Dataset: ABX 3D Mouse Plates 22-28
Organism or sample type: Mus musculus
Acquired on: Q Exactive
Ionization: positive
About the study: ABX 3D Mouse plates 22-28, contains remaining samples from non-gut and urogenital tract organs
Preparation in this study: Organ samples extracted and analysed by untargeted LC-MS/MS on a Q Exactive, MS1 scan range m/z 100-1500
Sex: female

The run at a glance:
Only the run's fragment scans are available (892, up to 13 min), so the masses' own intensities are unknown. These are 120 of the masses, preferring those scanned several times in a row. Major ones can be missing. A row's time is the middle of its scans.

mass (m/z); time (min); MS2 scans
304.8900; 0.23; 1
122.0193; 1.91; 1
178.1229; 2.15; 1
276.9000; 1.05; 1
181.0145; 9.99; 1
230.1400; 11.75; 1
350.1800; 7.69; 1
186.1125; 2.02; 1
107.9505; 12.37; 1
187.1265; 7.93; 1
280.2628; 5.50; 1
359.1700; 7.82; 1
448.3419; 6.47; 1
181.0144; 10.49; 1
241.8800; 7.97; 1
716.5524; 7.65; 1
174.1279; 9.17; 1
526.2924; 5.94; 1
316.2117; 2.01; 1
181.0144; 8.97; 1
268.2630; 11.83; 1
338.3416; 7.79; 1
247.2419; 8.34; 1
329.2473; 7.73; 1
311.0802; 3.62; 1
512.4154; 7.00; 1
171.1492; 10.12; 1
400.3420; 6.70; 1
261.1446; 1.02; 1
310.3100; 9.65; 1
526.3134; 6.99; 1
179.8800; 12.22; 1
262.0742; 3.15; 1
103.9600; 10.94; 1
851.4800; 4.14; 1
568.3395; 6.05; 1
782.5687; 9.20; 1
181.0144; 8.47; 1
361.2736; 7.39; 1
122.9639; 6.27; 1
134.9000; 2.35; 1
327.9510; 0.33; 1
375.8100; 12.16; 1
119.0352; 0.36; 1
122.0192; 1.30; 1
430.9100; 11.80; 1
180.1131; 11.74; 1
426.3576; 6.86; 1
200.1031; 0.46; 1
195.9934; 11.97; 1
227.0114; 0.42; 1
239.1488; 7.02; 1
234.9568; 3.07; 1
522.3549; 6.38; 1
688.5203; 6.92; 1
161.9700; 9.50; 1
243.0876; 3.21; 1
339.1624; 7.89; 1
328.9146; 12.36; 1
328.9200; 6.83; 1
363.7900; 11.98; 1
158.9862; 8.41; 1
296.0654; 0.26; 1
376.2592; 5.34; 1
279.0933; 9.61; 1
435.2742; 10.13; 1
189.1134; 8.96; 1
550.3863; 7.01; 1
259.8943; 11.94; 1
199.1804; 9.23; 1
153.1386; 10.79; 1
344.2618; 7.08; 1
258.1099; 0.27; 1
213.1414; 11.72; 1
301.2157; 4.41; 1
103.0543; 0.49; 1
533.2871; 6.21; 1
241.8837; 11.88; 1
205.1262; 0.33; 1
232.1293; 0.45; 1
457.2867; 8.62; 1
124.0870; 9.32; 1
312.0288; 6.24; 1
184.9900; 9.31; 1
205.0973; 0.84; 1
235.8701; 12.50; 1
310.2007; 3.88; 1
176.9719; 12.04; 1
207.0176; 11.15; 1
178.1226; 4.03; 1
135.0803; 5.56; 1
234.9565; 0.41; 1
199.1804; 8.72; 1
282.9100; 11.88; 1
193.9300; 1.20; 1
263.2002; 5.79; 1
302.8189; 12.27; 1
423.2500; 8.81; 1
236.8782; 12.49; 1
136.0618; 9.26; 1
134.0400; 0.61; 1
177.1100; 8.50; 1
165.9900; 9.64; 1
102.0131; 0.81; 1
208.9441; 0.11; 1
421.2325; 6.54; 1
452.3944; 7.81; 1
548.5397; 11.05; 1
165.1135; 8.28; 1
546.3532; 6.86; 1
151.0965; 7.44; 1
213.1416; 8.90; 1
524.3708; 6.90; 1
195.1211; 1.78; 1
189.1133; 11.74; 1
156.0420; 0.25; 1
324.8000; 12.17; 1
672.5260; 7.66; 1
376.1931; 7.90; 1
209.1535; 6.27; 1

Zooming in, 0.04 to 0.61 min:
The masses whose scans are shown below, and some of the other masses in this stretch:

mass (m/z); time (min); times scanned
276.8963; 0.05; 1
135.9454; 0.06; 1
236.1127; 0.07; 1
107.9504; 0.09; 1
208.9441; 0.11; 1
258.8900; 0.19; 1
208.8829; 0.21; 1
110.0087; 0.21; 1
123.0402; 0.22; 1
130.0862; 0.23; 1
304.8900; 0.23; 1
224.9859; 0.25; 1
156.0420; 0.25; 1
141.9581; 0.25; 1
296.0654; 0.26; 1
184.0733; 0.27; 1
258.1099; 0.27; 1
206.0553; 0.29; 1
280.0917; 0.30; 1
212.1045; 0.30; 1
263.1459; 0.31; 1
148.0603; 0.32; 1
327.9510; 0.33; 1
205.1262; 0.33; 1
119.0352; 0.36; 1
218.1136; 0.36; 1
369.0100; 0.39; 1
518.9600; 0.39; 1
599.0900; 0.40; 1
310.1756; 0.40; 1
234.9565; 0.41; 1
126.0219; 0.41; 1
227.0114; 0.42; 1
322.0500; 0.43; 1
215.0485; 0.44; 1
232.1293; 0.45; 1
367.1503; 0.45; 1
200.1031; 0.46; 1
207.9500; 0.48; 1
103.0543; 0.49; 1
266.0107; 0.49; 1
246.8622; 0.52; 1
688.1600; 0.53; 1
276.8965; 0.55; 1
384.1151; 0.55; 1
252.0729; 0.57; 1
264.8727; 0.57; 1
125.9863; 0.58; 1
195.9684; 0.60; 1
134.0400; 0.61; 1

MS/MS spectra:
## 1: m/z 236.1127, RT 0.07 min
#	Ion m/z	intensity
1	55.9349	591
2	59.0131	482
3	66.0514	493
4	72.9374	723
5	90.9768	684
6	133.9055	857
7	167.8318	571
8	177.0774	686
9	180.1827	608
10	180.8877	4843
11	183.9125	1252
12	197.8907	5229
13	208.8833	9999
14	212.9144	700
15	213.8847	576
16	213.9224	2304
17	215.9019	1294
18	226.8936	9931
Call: Likely inorganic or metal-containing ion. Confidence 0.80.

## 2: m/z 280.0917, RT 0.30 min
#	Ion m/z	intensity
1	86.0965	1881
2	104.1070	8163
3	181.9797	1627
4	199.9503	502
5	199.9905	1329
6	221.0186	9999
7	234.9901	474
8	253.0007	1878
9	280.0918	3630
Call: Ion formula C8H20NNaO6P+; adduct and structure open. This ion alone may not settle the call. Confidence 0.94.
Peak assignments: 86.0965 = C5H12N+; 104.1070 = C5H14NO+; 221.0186 = C5H11NaO6P+; 280.0918 = C8H20NNaO6P+ precursor

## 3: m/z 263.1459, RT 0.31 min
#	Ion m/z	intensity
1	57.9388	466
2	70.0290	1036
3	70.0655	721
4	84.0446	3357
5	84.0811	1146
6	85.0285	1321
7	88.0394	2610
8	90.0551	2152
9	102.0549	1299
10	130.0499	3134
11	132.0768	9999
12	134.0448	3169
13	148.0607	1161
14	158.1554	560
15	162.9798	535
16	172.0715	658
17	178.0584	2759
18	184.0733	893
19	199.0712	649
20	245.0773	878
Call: Ion formula C8H19N6O4+; adduct and structure open. Confidence 0.95.
Peak assignments: 70.0290 = C3H4NO+; 70.0655 = C4H8N+; 84.0446 = C4H6NO+; 84.0811 = C5H10N+; 85.0285 = C4H5O2+; 88.0394 = C3H6NO2+; 90.0551 = C3H8NO2+; 102.0549 = C4H8NO2+; 130.0499 = C5H8NO3+; 132.0768 = C4H10N3O2+; 134.0448 = C4H8NO4+; 148.0607 = C5H10NO4+; 172.0715 = C6H10N3O3+

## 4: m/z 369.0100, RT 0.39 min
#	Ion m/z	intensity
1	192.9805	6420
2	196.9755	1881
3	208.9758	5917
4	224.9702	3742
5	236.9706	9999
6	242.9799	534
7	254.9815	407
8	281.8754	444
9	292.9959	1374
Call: Likely inorganic or metal-containing ion. Confidence 0.80.

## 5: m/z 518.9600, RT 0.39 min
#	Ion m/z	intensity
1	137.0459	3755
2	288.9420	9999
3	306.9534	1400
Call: Likely inorganic or metal-containing ion. Confidence 0.80.

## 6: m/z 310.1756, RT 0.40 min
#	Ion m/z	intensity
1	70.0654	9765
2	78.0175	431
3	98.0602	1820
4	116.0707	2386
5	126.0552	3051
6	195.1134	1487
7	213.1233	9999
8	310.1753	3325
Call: Likely Pro-Pro-Pro, O=C(O)C1CCCN1C(=O)C1CCCN1C(=O)C1CCCN1 or a close isomer (C15H23N3O4, [M+H]+). Confidence 0.79. Likely class: Polypeptides.
Peak assignments: 70.0654 = C4H8N+; 98.0602 = C5H8NO+; 116.0707 = C5H10NO2+; 126.0552 = C6H8NO2+; 195.1134 = C10H15N2O2+; 213.1233 = C10H17N2O3+; 310.1753 = C15H24N3O4+ precursor

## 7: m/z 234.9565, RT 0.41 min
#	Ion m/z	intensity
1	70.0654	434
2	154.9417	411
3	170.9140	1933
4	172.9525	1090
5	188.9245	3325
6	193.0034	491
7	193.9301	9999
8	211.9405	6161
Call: Likely inorganic or metal-containing ion. Confidence 0.80.

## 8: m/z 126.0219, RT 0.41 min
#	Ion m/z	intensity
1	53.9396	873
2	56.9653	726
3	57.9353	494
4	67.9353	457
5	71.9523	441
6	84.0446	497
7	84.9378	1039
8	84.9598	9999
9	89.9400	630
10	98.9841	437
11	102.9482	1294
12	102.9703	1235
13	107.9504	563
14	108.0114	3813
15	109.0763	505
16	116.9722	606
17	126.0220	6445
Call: C2H7NO3S, seen as [M+H]+; assigned to Taurine, NCCS(=O)(=O)O. Much of the strong signal is not assigned to this ion.

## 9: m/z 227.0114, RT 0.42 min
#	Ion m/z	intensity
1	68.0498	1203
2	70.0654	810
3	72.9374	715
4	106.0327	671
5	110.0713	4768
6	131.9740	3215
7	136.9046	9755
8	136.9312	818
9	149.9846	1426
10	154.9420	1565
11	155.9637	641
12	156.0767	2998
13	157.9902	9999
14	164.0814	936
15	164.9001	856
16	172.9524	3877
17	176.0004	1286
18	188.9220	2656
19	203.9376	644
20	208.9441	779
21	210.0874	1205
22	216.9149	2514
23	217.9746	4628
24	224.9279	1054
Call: Likely inorganic or metal-containing ion. Confidence 0.65.

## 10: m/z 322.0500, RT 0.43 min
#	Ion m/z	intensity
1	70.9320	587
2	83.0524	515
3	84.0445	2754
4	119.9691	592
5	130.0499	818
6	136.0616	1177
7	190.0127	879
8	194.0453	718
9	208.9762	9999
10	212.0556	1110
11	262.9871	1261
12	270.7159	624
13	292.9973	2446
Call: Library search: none. Formula: undetermined.

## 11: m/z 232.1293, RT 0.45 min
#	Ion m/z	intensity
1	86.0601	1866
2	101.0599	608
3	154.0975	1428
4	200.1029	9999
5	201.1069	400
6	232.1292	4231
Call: Likely formula C9H17N3O4 ([M+H]+, ion C9H18N3O4+). A better scan would help confirm this. Confidence 0.76.
Peak assignments: 86.0601 = C4H8NO+; 101.0599 = C5H9O2+; 154.0975 = C7H12N3O+; 200.1029 = C8H14N3O3+; 232.1292 = C9H18N3O4+ precursor

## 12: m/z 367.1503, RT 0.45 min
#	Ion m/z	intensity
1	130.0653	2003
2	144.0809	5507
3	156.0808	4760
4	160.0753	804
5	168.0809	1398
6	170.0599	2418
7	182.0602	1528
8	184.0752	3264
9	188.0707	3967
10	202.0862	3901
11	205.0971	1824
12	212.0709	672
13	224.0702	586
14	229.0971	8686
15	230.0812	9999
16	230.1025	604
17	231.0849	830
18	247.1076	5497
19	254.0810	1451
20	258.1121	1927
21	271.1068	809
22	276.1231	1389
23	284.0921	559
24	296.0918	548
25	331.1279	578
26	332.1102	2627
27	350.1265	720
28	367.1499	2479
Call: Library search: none. Ranked ion formulas (unconfirmed): C17H23N2O7+ 0.81. The first would be C17H22N2O7 as [M+H]+. If C17H23N2O7+: assigned product ions: 331.1279 C17H19N2O5+, 296.0918 C17H14NO4+, 284.0921 C16H14NO4+, 276.1231 C15H18NO4+, 271.1068 C15H15N2O3+, 258.1121 C15H16NO3+, 254.0810 C15H12NO3+, 247.1076 C13H15N2O3+, 230.0812 C13H12NO3+, 229.0971 C13H13N2O2+, 224.0702 C14H10NO2+, 205.0971 C11H13N2O2+, 202.0862 C12H12NO2+, 188.0707 C11H10NO2+, 184.0752 C12H10NO+, 182.0602 C12H8NO+, 170.0599 C11H8NO+, 168.0809 C12H10N+, 160.0753 C10H10NO+, 156.0808 C11H10N+, 144.0809 C10H10N+, 130.0653 C9H8N+. Precursor loses C6H10O5 to 205.0971.

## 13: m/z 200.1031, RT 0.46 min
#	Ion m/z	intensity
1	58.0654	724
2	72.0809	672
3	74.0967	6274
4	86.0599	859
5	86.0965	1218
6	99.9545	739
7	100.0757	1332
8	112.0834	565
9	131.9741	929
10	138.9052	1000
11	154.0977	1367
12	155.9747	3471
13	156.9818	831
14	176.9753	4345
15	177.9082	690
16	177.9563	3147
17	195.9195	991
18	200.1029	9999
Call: Ion formula C8H14N3O3+; adduct and structure open. May be an in-source fragment.

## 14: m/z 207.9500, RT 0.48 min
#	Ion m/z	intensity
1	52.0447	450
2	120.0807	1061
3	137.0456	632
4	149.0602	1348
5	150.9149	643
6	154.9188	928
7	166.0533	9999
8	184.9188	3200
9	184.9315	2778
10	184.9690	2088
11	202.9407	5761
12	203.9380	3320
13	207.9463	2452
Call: Likely inorganic or metal-containing ion. Confidence 0.80.

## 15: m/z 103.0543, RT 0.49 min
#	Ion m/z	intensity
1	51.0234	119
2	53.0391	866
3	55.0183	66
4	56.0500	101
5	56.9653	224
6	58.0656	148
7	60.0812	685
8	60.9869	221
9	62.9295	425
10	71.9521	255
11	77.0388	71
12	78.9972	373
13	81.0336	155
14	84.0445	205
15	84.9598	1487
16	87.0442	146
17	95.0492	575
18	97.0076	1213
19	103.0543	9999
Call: Ion formula C8H7+; adduct and structure open. A better scan would help confirm this.

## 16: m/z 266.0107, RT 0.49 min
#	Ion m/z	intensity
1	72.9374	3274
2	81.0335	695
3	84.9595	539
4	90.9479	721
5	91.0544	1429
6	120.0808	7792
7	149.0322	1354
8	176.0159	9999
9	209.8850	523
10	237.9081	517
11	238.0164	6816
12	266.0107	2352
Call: Reads as iron adduct ion (FeC10H12NO4+). A better scan would help confirm this. Confidence 0.72.

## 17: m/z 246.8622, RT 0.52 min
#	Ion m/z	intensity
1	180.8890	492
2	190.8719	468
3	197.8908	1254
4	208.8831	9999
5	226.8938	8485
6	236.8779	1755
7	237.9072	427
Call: Likely inorganic or metal-containing ion. Confidence 0.80.

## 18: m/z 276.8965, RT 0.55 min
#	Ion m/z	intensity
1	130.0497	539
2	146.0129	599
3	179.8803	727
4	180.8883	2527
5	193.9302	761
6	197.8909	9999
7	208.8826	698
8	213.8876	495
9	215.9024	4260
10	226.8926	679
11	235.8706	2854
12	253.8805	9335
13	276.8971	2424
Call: Likely inorganic or metal-containing ion. Confidence 0.80.

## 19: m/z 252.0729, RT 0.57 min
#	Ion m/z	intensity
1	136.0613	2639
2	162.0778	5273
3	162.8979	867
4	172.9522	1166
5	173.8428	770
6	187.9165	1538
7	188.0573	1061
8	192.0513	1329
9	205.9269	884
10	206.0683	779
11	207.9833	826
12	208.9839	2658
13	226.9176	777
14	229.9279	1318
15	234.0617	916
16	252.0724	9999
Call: Tentatively 2-(9H-purin-6-ylamino)butanedioic acid, O=C(O)CC(Nc1ncnc2[nH]cnc12)C(=O)O (C9H9N5O4, [M+H]+).

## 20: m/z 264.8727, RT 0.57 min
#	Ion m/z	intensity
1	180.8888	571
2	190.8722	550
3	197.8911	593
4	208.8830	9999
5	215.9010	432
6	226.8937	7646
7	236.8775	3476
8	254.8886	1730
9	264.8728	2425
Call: Likely inorganic or metal-containing ion. Confidence 0.80.

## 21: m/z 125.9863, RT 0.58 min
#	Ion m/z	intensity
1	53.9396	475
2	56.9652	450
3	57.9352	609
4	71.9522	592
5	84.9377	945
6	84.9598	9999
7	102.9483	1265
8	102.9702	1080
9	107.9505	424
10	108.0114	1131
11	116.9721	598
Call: Likely inorganic or metal-containing ion. Confidence 0.80.

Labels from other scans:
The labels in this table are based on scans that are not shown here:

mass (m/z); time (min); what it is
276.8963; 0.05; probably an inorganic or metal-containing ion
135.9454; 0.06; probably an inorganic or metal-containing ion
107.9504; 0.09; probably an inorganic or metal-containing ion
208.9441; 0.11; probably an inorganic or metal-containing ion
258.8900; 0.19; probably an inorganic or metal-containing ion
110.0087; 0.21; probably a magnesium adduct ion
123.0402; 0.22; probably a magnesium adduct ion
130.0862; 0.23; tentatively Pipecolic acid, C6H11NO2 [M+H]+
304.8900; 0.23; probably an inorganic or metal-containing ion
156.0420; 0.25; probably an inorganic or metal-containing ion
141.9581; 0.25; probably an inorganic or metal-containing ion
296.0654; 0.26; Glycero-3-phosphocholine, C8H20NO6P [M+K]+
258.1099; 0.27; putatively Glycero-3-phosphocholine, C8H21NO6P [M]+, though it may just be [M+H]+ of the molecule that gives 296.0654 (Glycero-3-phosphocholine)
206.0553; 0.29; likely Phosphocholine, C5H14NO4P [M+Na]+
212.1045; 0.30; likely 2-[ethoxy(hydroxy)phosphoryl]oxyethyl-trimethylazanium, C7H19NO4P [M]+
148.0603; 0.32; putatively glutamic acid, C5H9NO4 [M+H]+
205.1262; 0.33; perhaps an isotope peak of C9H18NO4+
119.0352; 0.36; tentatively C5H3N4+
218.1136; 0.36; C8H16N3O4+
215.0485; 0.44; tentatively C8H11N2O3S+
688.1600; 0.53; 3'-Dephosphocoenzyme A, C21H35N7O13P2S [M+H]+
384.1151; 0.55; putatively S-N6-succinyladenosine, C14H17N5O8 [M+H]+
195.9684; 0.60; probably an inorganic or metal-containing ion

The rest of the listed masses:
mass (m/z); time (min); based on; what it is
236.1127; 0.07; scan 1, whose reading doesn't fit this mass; unknown
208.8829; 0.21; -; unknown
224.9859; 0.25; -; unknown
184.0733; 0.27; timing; probably [M+H]+ of the molecule that gives 206.0553 (likely Phosphocholine)
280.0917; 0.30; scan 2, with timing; probably [M+Na]+ of the molecule that gives 296.0654 (Glycero-3-phosphocholine)
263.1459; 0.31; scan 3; C8H19N6O4+
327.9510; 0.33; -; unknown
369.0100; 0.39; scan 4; probably an inorganic or metal-containing ion
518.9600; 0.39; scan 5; probably an inorganic or metal-containing ion
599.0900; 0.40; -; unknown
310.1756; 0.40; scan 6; likely Pro-Pro-Pro or an isomer, C15H23N3O4 [M+H]+
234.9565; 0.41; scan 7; probably an inorganic or metal-containing ion
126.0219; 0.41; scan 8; likely Taurine, C2H7NO3S [M+H]+ (the spectrum may be mixed)
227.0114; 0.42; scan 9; probably an inorganic or metal-containing ion
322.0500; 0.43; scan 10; unknown
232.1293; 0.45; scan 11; probably C9H17N3O4 [M+H]+
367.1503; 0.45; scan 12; unknown
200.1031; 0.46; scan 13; probably C8H14N3O3+
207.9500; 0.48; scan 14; probably an inorganic or metal-containing ion
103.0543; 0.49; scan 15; probably C8H7+
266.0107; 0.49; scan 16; probably an iron adduct ion
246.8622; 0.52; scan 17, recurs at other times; probably an inorganic or metal-containing ion (perhaps background, or a peak's tail)
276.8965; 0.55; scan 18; probably an inorganic or metal-containing ion
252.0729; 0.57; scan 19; tentatively 2-(9H-purin-6-ylamino)butanedioic acid, C9H9N5O4 [M+H]+
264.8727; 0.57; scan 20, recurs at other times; probably an inorganic or metal-containing ion (perhaps background, or a peak's tail)
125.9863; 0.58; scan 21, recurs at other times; probably an inorganic or metal-containing ion (perhaps background, or a peak's tail)
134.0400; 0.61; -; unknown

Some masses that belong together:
- At 0.26 min, 2 masses probably come from one molecule, Glycero-3-phosphocholine (C8H20NO6P): 296.0654 [M+K]+ and 280.0917 [M+Na]+.
- At 0.29 min, 2 masses probably come from one molecule, likely Phosphocholine (C5H14NO4P): 206.0553 [M+Na]+ and 184.0733 [M+H]+.